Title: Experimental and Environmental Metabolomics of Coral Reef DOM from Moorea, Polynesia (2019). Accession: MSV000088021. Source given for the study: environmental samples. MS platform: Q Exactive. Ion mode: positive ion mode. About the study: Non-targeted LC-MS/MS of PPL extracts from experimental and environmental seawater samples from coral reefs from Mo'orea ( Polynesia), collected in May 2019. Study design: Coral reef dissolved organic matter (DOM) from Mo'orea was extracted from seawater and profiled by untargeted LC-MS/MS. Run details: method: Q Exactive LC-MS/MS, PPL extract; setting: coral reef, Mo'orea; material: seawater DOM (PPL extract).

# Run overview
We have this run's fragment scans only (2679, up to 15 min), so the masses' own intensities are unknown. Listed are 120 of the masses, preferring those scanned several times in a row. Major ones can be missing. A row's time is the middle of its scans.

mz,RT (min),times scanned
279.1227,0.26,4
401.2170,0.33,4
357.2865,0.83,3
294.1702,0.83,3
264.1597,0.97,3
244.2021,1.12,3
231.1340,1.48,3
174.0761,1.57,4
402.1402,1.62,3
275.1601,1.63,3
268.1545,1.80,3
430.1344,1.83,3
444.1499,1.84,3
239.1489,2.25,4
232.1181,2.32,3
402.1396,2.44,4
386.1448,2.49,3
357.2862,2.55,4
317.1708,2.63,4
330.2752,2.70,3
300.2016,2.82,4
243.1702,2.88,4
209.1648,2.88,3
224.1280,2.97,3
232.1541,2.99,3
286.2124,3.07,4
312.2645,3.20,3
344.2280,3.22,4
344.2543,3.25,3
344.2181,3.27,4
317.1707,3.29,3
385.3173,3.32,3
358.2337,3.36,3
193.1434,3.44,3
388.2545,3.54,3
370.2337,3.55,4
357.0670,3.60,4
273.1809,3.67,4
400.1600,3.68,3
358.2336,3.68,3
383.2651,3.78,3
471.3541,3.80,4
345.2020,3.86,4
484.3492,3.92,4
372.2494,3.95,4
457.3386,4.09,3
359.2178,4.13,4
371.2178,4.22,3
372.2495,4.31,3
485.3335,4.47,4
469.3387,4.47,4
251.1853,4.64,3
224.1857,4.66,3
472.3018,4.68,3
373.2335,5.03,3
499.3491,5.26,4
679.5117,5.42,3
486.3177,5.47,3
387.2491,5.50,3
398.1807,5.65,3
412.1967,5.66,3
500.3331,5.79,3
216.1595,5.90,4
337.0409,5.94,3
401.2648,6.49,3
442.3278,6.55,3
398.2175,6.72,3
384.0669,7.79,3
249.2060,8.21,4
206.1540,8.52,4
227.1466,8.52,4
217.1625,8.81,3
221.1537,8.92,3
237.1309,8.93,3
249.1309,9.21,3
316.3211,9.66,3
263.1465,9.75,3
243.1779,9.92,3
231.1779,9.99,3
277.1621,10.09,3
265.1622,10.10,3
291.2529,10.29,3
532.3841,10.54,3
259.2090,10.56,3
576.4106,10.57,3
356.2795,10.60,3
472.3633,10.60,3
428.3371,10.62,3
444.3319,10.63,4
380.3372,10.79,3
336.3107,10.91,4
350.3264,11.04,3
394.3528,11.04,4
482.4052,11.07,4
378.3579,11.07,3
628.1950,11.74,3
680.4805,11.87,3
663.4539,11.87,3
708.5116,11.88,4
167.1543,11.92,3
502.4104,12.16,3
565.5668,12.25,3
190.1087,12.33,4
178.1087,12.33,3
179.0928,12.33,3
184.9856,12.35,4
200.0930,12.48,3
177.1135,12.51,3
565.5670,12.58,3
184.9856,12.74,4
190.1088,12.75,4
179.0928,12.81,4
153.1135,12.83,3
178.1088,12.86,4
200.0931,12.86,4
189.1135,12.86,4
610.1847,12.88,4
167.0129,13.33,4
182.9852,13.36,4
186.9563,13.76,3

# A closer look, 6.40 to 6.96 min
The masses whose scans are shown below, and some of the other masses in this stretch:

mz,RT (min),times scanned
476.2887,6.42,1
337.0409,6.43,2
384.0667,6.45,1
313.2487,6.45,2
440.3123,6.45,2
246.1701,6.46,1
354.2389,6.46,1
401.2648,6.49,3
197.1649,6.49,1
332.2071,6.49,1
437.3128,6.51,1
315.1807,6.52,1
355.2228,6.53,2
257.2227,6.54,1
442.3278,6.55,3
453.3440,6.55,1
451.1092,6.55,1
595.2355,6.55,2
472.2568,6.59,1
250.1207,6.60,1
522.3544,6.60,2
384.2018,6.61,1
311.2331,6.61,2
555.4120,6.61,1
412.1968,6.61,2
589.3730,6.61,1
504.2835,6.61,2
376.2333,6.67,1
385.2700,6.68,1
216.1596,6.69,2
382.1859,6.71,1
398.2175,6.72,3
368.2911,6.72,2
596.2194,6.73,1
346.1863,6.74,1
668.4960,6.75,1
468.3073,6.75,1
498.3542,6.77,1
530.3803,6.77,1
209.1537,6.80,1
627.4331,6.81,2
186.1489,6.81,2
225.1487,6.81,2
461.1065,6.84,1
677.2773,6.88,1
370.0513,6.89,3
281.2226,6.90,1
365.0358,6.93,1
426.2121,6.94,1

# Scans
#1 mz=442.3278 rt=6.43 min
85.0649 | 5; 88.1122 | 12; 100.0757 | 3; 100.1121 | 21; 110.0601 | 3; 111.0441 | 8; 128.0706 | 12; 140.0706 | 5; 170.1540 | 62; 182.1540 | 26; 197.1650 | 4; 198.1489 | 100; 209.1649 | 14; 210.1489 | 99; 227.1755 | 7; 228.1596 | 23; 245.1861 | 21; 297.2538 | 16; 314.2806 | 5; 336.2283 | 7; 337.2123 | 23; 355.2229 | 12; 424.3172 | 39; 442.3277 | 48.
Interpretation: Composition C23H44N3O5+; not identified further. (p = 0.98).
Annotated peaks: 85.0649 C5H9O+ | 88.1122 C5H14N+ | 100.1121 C6H14N+ | 111.0441 C6H7O2+ | 128.0706 C6H10NO2+ | 140.0706 C7H10NO2+ | 170.1540 C10H20NO+ | 182.1540 C11H20NO+ | 198.1489 C11H20NO2+ | 209.1649 C12H21N2O+ | 210.1489 C12H20NO2+ | 227.1755 C12H23N2O2+ | 228.1596 C12H22NO3+ | 245.1861 C12H25N2O3+ | 297.2538 C17H33N2O2+ | 314.2806 C17H36N3O2+ | 355.2229 C18H31N2O5+ loss of C5H13N | 424.3172 C23H42N3O4+ loss of H2O | 442.3277 C23H44N3O5+ (precursor)

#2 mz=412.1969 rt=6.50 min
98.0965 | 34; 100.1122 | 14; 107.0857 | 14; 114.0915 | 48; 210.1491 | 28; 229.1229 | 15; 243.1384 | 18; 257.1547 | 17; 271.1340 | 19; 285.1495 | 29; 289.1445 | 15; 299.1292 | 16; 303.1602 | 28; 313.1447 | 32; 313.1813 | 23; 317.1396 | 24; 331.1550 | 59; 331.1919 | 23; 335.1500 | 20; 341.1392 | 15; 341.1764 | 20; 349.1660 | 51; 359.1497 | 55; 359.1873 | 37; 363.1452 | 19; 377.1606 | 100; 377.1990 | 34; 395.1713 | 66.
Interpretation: Composition C20H30NO8+; not identified further. (p = 1.00).
Annotated peaks: 107.0857 C8H11+ | 210.1491 C12H20NO2+ | 229.1229 C15H17O2+ | 243.1384 C16H19O2+ | 257.1547 C17H21O2+ | 285.1495 C18H21O3+ | 289.1445 C17H21O4+ | 303.1602 C18H23O4+ | 331.1550 C19H23O5+ | 335.1500 C18H23O6+ loss of C2H7NO2 | 341.1392 C20H21O5+ | 359.1497 C20H23O6+ loss of 2 H2O + NH3 | 377.1606 C20H25O7+ loss of H2O + NH3 | 395.1713 C20H27O8+ loss of NH3

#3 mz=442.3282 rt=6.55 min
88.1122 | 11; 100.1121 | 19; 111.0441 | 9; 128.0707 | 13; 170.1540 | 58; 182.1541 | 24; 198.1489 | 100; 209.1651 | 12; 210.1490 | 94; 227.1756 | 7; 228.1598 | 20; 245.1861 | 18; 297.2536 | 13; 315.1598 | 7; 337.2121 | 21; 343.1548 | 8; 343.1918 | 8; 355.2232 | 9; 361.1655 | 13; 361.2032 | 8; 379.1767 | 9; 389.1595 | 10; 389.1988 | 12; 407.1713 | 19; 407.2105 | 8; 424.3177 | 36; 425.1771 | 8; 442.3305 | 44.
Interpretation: C23H44N3O5+; most likely C23H43N3O5 as [M+H]+. No structure assigned. (p = 0.90).
Annotated peaks: 88.1122 C5H14N+ | 100.1121 C6H14N+ | 111.0441 C6H7O2+ | 128.0707 C6H10NO2+ | 170.1540 C10H20NO+ | 182.1541 C11H20NO+ | 198.1489 C11H20NO2+ | 209.1651 C12H21N2O+ | 210.1490 C12H20NO2+ | 227.1756 C12H23N2O2+ | 228.1598 C12H22NO3+ | 245.1861 C12H25N2O3+ | 297.2536 C17H33N2O2+ | 355.2232 C18H31N2O5+ loss of C5H13N | 424.3177 C23H42N3O4+ loss of H2O | 442.3305 C23H44N3O5+ (precursor)

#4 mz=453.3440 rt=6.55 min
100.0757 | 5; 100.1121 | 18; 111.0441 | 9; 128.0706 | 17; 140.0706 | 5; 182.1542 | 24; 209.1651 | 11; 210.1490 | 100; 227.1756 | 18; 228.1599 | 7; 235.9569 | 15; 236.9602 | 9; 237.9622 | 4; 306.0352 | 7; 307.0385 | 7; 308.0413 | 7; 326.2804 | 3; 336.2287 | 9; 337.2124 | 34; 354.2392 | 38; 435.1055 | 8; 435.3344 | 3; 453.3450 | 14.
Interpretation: C24H45N4O4+; most likely C24H44N4O4 as [M+H]+. No structure assigned. (p = 0.99). Class: Lactams.
Annotated peaks: 100.0757 C5H10NO+ | 100.1121 C6H14N+ | 111.0441 C6H7O2+ | 128.0706 C6H10NO2+ | 140.0706 C7H10NO2+ | 182.1542 C11H20NO+ | 209.1651 C12H21N2O+ | 210.1490 C12H20NO2+ | 227.1756 C12H23N2O2+ | 228.1599 C12H22NO3+ | 336.2287 C18H30N3O3+ | 337.2124 C18H29N2O4+ | 354.2392 C18H32N3O4+ loss of C6H13N | 453.3450 C24H45N4O4+ (precursor)
Structure candidates for C24H44N4O4 [M+H]+, most likely first: O=C1CCCCC(=O)NCCCCCCNC(=O)CCCCC(=O)NCCCCCCN1: 16% | other: 84%

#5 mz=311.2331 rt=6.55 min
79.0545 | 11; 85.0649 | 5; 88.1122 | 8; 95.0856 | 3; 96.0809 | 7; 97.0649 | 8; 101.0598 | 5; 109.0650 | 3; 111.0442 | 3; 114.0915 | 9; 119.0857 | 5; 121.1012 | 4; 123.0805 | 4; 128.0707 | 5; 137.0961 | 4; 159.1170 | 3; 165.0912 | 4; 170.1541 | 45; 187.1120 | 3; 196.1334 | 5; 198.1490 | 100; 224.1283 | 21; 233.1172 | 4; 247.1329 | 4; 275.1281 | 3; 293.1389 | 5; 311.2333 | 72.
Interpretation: Composition C17H31N2O3+; not identified further. (p = 0.99).
Annotated peaks: 79.0545 C6H7+ | 85.0649 C5H9O+ | 88.1122 C5H14N+ | 96.0809 C6H10N+ | 97.0649 C6H9O+ | 101.0598 C5H9O2+ | 114.0915 C6H12NO+ | 119.0857 C9H11+ | 123.0805 C8H11O+ | 128.0707 C6H10NO2+ | 137.0961 C9H13O+ | 170.1541 C10H20NO+ | 196.1334 C11H18NO2+ | 198.1490 C11H20NO2+ | 224.1283 C12H18NO3+ loss of C5H13N | 311.2333 C17H31N2O3+ (precursor)

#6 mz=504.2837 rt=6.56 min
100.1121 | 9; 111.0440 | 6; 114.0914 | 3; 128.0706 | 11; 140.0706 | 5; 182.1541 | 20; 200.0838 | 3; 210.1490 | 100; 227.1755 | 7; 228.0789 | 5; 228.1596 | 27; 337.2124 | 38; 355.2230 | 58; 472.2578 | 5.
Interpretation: Fragments with one fitting formula: 128.0706 C6H10NO2+, 111.0440 C6H7O2+, 100.1121 C6H14N+.

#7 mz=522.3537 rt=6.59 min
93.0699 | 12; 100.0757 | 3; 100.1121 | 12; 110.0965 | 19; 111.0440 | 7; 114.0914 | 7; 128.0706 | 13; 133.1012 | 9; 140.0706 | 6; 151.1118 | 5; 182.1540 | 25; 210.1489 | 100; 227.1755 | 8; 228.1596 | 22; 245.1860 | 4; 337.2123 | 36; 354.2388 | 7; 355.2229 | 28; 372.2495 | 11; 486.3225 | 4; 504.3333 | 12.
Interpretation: Fragments with one fitting formula: 151.1118 C10H15O+, 140.0706 C7H10NO2+, 133.1012 C10H13+, 128.0706 C6H10NO2+, 114.0914 C6H12NO+, 111.0440 C6H7O2+, 110.0965 C7H12N+, 100.1121 C6H14N+, 93.0699 C7H9+. Ranked ion formulas (unconfirmed): C28H48N3O6+, score 0.42.

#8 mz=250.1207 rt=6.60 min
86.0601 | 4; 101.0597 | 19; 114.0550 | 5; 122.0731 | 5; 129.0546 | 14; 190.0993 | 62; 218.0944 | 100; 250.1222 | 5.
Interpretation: C11H21ClNO3+; most likely C11H20ClNO3 as [M+H]+. No structure assigned. (p = 0.97). Class: Fatty Acyls.
Annotated peaks: 101.0597 C5H9O2+ | 114.0550 C5H8NO2+ | 122.0731 C5H13ClN+ | 129.0546 C6H9O3+ | 190.0993 C9H17ClNO+ loss of C2H4O2 | 218.0944 C10H17ClNO2+ loss of CH4O | 250.1222 C11H21ClNO3+ (precursor)

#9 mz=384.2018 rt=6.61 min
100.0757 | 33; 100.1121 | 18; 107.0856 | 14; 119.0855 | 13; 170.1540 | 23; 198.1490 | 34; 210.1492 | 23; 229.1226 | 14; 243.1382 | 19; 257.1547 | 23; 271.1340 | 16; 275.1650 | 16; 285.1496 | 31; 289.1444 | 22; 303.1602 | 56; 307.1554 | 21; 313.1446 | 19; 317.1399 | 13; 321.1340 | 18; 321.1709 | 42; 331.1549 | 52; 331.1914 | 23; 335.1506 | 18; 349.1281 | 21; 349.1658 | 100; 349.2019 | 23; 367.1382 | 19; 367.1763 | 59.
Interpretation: Composition C19H30NO7+; not identified further. (p = 1.00).
Annotated peaks: 107.0856 C8H11+ | 119.0855 C9H11+ | 170.1540 C10H20NO+ | 198.1490 C11H20NO2+ | 210.1492 C12H20NO2+ | 243.1382 C16H19O2+ | 257.1547 C17H21O2+ | 275.1650 C17H23O3+ | 285.1496 C18H21O3+ | 289.1444 C17H21O4+ | 303.1602 C18H23O4+ | 321.1340 C17H21O6+ | 331.1549 C19H23O5+ loss of 2 H2O + NH3 | 349.1658 C19H25O6+ loss of H2O + NH3 | 367.1763 C19H27O7+ loss of NH3

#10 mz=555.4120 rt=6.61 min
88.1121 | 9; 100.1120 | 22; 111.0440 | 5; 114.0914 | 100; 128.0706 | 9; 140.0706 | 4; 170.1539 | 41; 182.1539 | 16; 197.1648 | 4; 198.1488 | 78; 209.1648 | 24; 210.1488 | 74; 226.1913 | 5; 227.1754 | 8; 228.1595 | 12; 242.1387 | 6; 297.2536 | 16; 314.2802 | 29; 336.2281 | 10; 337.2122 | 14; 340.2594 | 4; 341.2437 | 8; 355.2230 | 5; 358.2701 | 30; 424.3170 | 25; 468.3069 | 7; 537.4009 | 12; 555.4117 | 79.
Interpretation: C29H55N4O6+; most likely C29H54N4O6 as [M+H]+. No structure assigned. (p = 0.99). Class: Fatty Acyls.
Annotated peaks: 88.1121 C5H14N+ | 100.1120 C6H14N+ | 111.0440 C6H7O2+ | 114.0914 C6H12NO+ | 128.0706 C6H10NO2+ | 170.1539 C10H20NO+ | 182.1539 C11H20NO+ | 198.1488 C11H20NO2+ | 209.1648 C12H21N2O+ | 210.1488 C12H20NO2+ | 226.1913 C12H24N3O+ | 227.1754 C12H23N2O2+ | 228.1595 C12H22NO3+ | 242.1387 C12H20NO4+ | 297.2536 C17H33N2O2+ | 314.2802 C17H36N3O2+ | 336.2281 C18H30N3O3+ | 337.2122 C18H29N2O4+ | 340.2594 C18H34N3O3+ | 341.2437 C18H33N2O4+ | 355.2230 C18H31N2O5+ | 358.2701 C18H36N3O4+ | 424.3170 C23H42N3O4+ | 468.3069 C24H42N3O6+ loss of C5H13N | 537.4009 C29H53N4O5+ loss of H2O | 555.4117 C29H55N4O6+ (precursor)

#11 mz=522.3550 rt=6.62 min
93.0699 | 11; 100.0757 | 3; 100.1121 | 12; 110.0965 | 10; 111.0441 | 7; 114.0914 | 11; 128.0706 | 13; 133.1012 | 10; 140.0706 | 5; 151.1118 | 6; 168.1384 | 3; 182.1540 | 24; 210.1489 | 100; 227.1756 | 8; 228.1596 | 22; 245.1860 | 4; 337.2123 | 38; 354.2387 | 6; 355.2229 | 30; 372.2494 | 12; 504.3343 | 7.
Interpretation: Fragments with one fitting formula: 151.1118 C10H15O+, 140.0706 C7H10NO2+, 133.1012 C10H13+, 128.0706 C6H10NO2+, 114.0914 C6H12NO+, 111.0441 C6H7O2+, 110.0965 C7H12N+, 100.1121 C6H14N+, 93.0699 C7H9+.

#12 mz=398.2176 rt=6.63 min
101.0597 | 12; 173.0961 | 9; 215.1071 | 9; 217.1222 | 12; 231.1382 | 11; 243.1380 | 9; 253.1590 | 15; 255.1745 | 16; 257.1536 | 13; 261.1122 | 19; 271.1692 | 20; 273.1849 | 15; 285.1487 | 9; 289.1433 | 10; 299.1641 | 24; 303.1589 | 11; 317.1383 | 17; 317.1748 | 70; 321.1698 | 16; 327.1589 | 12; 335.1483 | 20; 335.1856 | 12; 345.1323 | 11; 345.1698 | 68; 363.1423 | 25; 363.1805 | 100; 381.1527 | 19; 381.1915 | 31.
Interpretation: C20H32NO7+; most likely C20H28O7 as [M+NH4]+. No structure assigned. (p = 0.99).
Annotated peaks: 101.0597 C5H9O2+ | 173.0961 C12H13O+ | 215.1071 C14H15O2+ | 217.1222 C14H17O2+ | 231.1382 C15H19O2+ | 253.1590 C18H21O+ | 255.1745 C18H23O+ | 257.1536 C17H21O2+ | 271.1692 C18H23O2+ | 273.1849 C18H25O2+ | 285.1487 C18H21O3+ | 289.1433 C17H21O4+ | 299.1641 C19H23O3+ | 303.1589 C18H23O4+ | 317.1383 C18H21O5+ | 317.1748 C19H25O4+ | 321.1698 C18H25O5+ loss of C2H7NO2 | 327.1589 C20H23O4+ | 335.1483 C18H23O6+ | 335.1856 C19H27O5+ loss of CH5NO2 | 345.1698 C20H25O5+ loss of 2 H2O + NH3 | 363.1805 C20H27O6+ loss of H2O + NH3 | 381.1915 C20H29O7+ loss of NH3

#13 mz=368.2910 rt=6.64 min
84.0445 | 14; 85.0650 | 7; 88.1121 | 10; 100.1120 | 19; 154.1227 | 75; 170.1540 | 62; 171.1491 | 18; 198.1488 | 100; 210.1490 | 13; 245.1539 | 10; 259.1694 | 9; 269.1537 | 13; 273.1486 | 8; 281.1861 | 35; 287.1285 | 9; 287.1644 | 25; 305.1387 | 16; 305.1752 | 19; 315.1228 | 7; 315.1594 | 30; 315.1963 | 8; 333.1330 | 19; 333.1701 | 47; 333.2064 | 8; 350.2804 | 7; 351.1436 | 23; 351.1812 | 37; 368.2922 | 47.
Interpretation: Ion formula probably C20H38N3O3+. (p = 0.56).
Annotated peaks: 84.0445 C4H6NO+ | 85.0650 C5H9O+ | 88.1121 C5H14N+ | 100.1120 C6H14N+ | 154.1227 C9H16NO+ | 170.1540 C10H20NO+ | 171.1491 C9H19N2O+ | 198.1488 C11H20NO2+ | 210.1490 C12H20NO2+ | 281.1861 C15H25N2O3+ loss of C5H13N | 350.2804 C20H36N3O2+ loss of H2O | 368.2922 C20H38N3O3+ (precursor)

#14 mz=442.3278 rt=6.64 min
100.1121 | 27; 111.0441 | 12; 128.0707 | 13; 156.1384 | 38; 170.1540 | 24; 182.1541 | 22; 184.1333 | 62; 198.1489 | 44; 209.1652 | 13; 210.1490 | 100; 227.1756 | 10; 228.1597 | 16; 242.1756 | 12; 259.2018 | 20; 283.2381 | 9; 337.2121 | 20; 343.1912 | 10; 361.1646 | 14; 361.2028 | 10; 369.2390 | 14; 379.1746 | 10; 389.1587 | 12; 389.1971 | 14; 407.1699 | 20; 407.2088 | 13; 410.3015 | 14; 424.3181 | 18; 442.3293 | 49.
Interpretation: C23H44N3O5+; most likely C23H43N3O5 as [M+H]+. No structure assigned. (p = 0.92).
Annotated peaks: 100.1121 C6H14N+ | 111.0441 C6H7O2+ | 128.0707 C6H10NO2+ | 156.1384 C9H18NO+ | 170.1540 C10H20NO+ | 182.1541 C11H20NO+ | 184.1333 C10H18NO2+ | 198.1489 C11H20NO2+ | 209.1652 C12H21N2O+ | 210.1490 C12H20NO2+ | 227.1756 C12H23N2O2+ | 228.1597 C12H22NO3+ | 242.1756 C13H24NO3+ | 259.2018 C13H27N2O3+ | 283.2381 C16H31N2O2+ | 369.2390 C19H33N2O5+ loss of C4H11N | 410.3015 C22H40N3O4+ loss of CH4O | 424.3181 C23H42N3O4+ loss of H2O | 442.3293 C23H44N3O5+ (precursor)

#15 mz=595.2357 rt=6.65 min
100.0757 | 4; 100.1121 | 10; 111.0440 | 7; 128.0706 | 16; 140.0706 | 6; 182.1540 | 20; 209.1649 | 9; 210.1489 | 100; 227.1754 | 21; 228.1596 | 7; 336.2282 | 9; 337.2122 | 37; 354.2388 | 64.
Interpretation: Fragments with one fitting formula: 140.0706 C7H10NO2+, 128.0706 C6H10NO2+, 111.0440 C6H7O2+, 100.1121 C6H14N+.

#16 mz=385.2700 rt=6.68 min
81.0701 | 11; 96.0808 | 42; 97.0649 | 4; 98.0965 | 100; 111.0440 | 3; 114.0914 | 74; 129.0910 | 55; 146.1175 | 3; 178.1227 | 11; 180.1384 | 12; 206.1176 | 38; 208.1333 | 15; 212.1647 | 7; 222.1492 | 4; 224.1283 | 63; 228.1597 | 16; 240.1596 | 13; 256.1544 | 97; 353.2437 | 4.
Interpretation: Composition C20H37N2O5+; not identified further. (p = 0.91).
Annotated peaks: 81.0701 C6H9+ | 96.0808 C6H10N+ | 98.0965 C6H12N+ | 114.0914 C6H12NO+ | 129.0910 C7H13O2+ | 178.1227 C11H16NO+ | 180.1384 C11H18NO+ | 206.1176 C12H16NO2+ | 208.1333 C12H18NO2+ | 212.1647 C12H22NO2+ | 222.1492 C13H20NO2+ | 224.1283 C12H18NO3+ | 228.1597 C12H22NO3+ | 240.1596 C13H22NO3+ | 256.1544 C13H22NO4+

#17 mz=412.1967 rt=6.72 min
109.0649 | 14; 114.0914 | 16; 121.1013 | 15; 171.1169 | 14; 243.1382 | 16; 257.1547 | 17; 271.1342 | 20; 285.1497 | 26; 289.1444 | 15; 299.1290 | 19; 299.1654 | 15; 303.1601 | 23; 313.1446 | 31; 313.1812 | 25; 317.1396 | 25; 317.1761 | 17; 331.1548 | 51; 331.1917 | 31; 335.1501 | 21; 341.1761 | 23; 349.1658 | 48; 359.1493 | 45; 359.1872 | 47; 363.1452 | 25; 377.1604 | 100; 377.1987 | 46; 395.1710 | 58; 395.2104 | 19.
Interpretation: C20H30NO8+; most likely C20H26O8 as [M+NH4]+. No structure assigned. (p = 0.95).
Annotated peaks: 109.0649 C7H9O+ | 121.1013 C9H13+ | 171.1169 C13H15+ | 243.1382 C16H19O2+ | 257.1547 C17H21O2+ | 289.1444 C17H21O4+ | 303.1601 C18H23O4+ | 331.1548 C19H23O5+ | 359.1493 C20H23O6+ loss of 2 H2O + NH3 | 377.1604 C20H25O7+ loss of H2O + NH3 | 395.1710 C20H27O8+ loss of NH3

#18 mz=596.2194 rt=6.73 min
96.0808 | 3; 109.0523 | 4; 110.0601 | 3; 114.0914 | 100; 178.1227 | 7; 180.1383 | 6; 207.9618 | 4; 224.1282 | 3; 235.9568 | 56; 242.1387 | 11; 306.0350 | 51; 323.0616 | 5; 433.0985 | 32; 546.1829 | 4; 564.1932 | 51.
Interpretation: Neutral losses: CH4O to 564.1932. Fragments with one fitting formula: 114.0914 C6H12NO+.

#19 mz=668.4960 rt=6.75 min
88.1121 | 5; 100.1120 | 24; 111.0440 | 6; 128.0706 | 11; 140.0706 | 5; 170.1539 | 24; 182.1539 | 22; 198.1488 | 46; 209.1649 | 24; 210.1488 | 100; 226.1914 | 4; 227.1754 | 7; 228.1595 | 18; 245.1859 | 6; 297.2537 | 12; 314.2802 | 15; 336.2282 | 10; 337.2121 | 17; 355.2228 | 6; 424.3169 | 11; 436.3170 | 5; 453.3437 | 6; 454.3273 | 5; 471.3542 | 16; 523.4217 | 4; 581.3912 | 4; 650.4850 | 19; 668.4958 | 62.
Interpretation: C35H66N5O7+; most likely C35H65N5O7 as [M+H]+. No structure assigned. (p = 0.96). Class: Fatty Acyls.
Annotated peaks: 88.1121 C5H14N+ | 100.1120 C6H14N+ | 111.0440 C6H7O2+ | 128.0706 C6H10NO2+ | 140.0706 C7H10NO2+ | 170.1539 C10H20NO+ | 182.1539 C11H20NO+ | 198.1488 C11H20NO2+ | 209.1649 C12H21N2O+ | 210.1488 C12H20NO2+ | 226.1914 C12H24N3O+ | 227.1754 C12H23N2O2+ | 228.1595 C12H22NO3+ | 245.1859 C12H25N2O3+ | 297.2537 C17H33N2O2+ | 314.2802 C17H36N3O2+ | 336.2282 C18H30N3O3+ | 337.2121 C18H29N2O4+ | 355.2228 C18H31N2O5+ | 424.3169 C23H42N3O4+ | 436.3170 C24H42N3O4+ | 453.3437 C24H45N4O4+ | 454.3273 C24H44N3O5+ | 471.3542 C24H47N4O5+ | 581.3912 C30H53N4O7+ loss of C5H13N | 650.4850 C35H64N5O6+ loss of H2O | 668.4958 C35H66N5O7+ (precursor)

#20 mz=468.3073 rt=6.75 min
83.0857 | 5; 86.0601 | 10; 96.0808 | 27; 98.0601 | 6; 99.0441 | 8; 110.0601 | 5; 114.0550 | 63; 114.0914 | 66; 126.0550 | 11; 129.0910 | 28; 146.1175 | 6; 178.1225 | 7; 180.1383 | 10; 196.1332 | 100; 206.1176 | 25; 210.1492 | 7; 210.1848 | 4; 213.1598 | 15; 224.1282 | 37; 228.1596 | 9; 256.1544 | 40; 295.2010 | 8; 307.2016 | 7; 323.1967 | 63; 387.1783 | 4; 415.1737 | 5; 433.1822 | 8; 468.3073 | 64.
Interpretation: Formula only (level 4): ion C24H42N3O6+; adduct uncertain.
Annotated peaks: 83.0857 C6H11+ | 86.0601 C4H8NO+ | 96.0808 C6H10N+ | 98.0601 C5H8NO+ | 99.0441 C5H7O2+ | 110.0601 C6H8NO+ | 114.0550 C5H8NO2+ | 114.0914 C6H12NO+ | 126.0550 C6H8NO2+ | 129.0910 C7H13O2+ | 146.1175 C7H16NO2+ | 178.1225 C11H16NO+ | 180.1383 C11H18NO+ | 196.1332 C11H18NO2+ | 206.1176 C12H16NO2+ | 210.1492 C12H20NO2+ | 210.1848 C13H24NO+ | 213.1598 C11H21N2O2+ | 224.1282 C12H18NO3+ | 228.1596 C12H22NO3+ | 256.1544 C13H22NO4+ | 295.2010 C16H27N2O3+ | 307.2016 C17H27N2O3+ | 323.1967 C17H27N2O4+ | 468.3073 C24H42N3O6+ (precursor)

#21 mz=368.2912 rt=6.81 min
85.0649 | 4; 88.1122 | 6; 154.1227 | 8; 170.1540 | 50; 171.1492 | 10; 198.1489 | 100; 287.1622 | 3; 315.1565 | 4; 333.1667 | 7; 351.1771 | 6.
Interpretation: Fragments with one fitting formula: 171.1492 C9H19N2O+, 170.1540 C10H20NO+, 154.1227 C9H16NO+, 88.1122 C5H14N+. Ranked ion formulas (unconfirmed): C20H38N3O3+, score 0.12.

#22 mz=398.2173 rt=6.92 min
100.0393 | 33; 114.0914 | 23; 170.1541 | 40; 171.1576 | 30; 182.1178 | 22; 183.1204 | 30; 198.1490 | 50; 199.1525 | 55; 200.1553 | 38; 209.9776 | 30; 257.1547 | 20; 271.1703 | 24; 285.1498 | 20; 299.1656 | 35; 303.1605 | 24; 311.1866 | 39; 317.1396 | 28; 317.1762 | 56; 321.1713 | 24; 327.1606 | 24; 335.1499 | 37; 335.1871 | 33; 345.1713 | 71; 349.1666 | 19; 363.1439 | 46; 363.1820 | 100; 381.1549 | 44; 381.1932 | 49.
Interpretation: Composition C20H32NO7+; not identified further.

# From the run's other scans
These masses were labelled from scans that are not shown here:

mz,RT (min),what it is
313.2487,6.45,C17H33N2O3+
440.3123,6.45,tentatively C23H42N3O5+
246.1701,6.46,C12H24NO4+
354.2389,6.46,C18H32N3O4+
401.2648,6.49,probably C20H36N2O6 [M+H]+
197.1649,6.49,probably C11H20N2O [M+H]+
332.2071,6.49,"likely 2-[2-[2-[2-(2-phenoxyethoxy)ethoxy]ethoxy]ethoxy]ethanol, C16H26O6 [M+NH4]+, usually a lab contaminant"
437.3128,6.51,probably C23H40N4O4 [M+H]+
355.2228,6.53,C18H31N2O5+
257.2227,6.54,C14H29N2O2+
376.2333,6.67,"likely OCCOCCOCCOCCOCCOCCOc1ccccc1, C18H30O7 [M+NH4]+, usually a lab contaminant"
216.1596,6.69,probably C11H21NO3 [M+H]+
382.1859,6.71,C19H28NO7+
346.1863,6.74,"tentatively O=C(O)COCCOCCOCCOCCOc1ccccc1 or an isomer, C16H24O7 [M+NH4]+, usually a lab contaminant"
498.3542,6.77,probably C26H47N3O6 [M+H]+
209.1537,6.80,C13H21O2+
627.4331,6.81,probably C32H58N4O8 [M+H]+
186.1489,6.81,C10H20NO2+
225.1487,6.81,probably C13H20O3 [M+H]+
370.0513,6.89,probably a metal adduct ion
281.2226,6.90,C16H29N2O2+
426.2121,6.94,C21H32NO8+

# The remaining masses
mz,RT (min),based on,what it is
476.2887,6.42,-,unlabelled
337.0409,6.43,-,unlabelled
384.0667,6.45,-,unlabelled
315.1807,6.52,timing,"probably [M+H]+ of the molecule that gives 332.2071 (C16H26O6), usually a lab contaminant"
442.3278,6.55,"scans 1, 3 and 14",probably C23H43N3O5 [M+H]+
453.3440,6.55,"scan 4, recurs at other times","probably C24H44N4O4 [M+H]+ (perhaps background, or a peak's tail)"
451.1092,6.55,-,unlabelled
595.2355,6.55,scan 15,unlabelled
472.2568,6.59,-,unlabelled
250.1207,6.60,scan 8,probably C11H20ClNO3 [M+H]+
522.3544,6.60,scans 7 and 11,unlabelled
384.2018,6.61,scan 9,C19H30NO7+
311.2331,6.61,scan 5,C17H31N2O3+
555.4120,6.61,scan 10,probably C29H54N4O6 [M+H]+
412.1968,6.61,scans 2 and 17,probably C20H26O8 [M+NH4]+
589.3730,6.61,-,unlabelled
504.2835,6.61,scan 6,unlabelled
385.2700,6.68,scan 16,C20H37N2O5+
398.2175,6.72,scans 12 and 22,probably C20H28O7 [M+NH4]+
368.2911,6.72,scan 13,tentatively C20H38N3O3+
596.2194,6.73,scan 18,unlabelled
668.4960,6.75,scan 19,probably C35H65N5O7 [M+H]+
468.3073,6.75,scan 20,C24H42N3O6+
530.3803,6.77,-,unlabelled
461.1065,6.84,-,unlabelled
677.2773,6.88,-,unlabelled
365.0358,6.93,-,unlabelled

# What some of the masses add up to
- At 6.49 min, 2 masses probably come from one molecule, likely 2-[2-[2-[2-(2-phenoxyethoxy)ethoxy]ethoxy]ethoxy]ethanol (C16H26O6), usually a lab contaminant: 332.2071 [M+NH4]+ and 315.1807 [M+H]+.